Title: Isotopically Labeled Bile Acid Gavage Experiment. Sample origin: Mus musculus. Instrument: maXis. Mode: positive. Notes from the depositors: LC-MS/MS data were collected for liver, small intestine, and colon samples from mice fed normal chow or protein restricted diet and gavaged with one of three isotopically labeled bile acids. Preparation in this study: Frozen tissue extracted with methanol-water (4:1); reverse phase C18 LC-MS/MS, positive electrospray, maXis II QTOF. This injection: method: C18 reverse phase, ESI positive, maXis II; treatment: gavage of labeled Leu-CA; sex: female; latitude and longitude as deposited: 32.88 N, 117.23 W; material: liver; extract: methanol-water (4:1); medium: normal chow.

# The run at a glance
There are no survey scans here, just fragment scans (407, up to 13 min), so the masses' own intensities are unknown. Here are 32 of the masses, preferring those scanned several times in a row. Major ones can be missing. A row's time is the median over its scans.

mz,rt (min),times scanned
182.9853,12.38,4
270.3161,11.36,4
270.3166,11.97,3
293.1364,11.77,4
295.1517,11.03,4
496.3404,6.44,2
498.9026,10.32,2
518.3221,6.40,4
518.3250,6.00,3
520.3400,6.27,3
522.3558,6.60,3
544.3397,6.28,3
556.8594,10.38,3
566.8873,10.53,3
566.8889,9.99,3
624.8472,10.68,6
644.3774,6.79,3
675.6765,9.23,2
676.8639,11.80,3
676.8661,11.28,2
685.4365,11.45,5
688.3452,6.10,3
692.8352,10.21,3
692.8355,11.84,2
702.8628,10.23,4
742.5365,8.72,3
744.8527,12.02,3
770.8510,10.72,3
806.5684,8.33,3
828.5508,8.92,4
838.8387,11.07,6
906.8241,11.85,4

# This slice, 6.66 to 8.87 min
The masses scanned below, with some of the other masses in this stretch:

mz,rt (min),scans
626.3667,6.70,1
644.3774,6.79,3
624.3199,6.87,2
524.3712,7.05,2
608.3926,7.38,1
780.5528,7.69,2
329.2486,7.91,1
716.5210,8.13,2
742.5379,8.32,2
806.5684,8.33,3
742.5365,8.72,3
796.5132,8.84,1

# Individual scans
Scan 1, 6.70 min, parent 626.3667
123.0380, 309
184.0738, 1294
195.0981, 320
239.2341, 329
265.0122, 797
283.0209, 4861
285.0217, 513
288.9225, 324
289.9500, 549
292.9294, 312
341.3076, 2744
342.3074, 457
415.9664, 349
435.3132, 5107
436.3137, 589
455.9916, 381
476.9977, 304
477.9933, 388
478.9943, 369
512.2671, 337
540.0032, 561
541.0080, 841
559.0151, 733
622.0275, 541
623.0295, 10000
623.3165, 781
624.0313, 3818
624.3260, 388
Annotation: Best ion formula, uncertain: C29H57NO11P+. This ion alone may not settle the call.
Peak assignments: 435.3132: C26H43O5+ | 341.3076: C24H39N+• | 283.0209: C8H12O9P+ | 265.0122: C8H10O8P+ | 184.0738: C5H15NO4P+

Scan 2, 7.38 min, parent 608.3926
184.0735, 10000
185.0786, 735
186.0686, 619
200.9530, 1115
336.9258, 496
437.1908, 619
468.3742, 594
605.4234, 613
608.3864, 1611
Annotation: Best ion formula, uncertain: C30H59NO9P+. Class: Glycerophospholipids.
Peak assignments: 608.3864: precursor | 184.0735: C5H15NO4P+

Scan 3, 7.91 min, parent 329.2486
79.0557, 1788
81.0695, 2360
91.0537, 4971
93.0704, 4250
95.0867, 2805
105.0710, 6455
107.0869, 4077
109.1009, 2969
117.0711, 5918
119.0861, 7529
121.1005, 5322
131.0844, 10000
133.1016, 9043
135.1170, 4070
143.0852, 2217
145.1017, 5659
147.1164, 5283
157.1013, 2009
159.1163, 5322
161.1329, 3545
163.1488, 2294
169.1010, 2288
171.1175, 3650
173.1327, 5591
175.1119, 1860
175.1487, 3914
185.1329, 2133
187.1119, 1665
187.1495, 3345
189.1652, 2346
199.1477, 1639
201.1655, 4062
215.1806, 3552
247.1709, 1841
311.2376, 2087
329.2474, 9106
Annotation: Composition C22H33O2+; not identified further. Class: Fatty Acyls.
Peak assignments: 329.2474: precursor | 311.2376: C22H31O+ (H2O lost) | 215.1806: C16H23+ | 199.1477: C15H19+ | 187.1119: C13H15O+ | 185.1329: C14H17+ | 175.1487: C13H19+ | 175.1119: C12H15O+ | 173.1327: C13H17+ | 171.1175: C13H15+ | 169.1010: C13H13+ | 163.1488: C12H19+ | 161.1329: C12H17+ | 159.1163: C12H15+ | 157.1013: C12H13+ | 147.1164: C11H15+ | 145.1017: C11H13+ | 143.0852: C11H11+ | 135.1170: C10H15+ | 133.1016: C10H13+ | 121.1005: C9H13+ | 119.0861: C9H11+ | 109.1009: C8H13+ | 105.0710: C8H9+ | 93.0704: C7H9+ | 91.0537: C7H7+ | 81.0695: C6H9+

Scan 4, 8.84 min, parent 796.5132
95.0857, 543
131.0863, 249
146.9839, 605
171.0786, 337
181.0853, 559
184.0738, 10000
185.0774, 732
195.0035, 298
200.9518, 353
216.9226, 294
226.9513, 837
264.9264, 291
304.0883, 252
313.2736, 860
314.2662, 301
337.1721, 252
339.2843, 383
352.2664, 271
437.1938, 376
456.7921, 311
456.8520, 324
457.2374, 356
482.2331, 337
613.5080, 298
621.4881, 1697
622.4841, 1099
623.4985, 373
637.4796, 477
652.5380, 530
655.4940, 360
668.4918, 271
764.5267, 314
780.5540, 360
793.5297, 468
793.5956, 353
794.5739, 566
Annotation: Probably PS 37:5, C43H74NO10P, as [M+H]+.
Peak assignments: 637.4796: C34H70O8P+ | 313.2736: C19H37O3+ | 184.0738: C5H15NO4P+ | 181.0853: C10H13O3+ | 146.9839: C4H4O4P+ | 95.0857: C7H11+

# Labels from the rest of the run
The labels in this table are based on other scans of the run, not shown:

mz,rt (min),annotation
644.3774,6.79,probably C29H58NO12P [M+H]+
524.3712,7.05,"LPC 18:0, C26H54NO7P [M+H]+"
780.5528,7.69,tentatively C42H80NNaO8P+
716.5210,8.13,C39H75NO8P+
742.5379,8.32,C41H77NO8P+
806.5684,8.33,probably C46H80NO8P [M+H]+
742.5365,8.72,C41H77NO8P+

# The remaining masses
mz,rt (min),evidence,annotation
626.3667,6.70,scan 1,tentatively C29H57NO11P+
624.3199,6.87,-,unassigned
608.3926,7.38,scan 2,tentatively C30H59NO9P+
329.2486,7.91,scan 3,C22H33O2+
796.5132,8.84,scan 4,"likely PS 37:5, C43H74NO10P [M+H]+"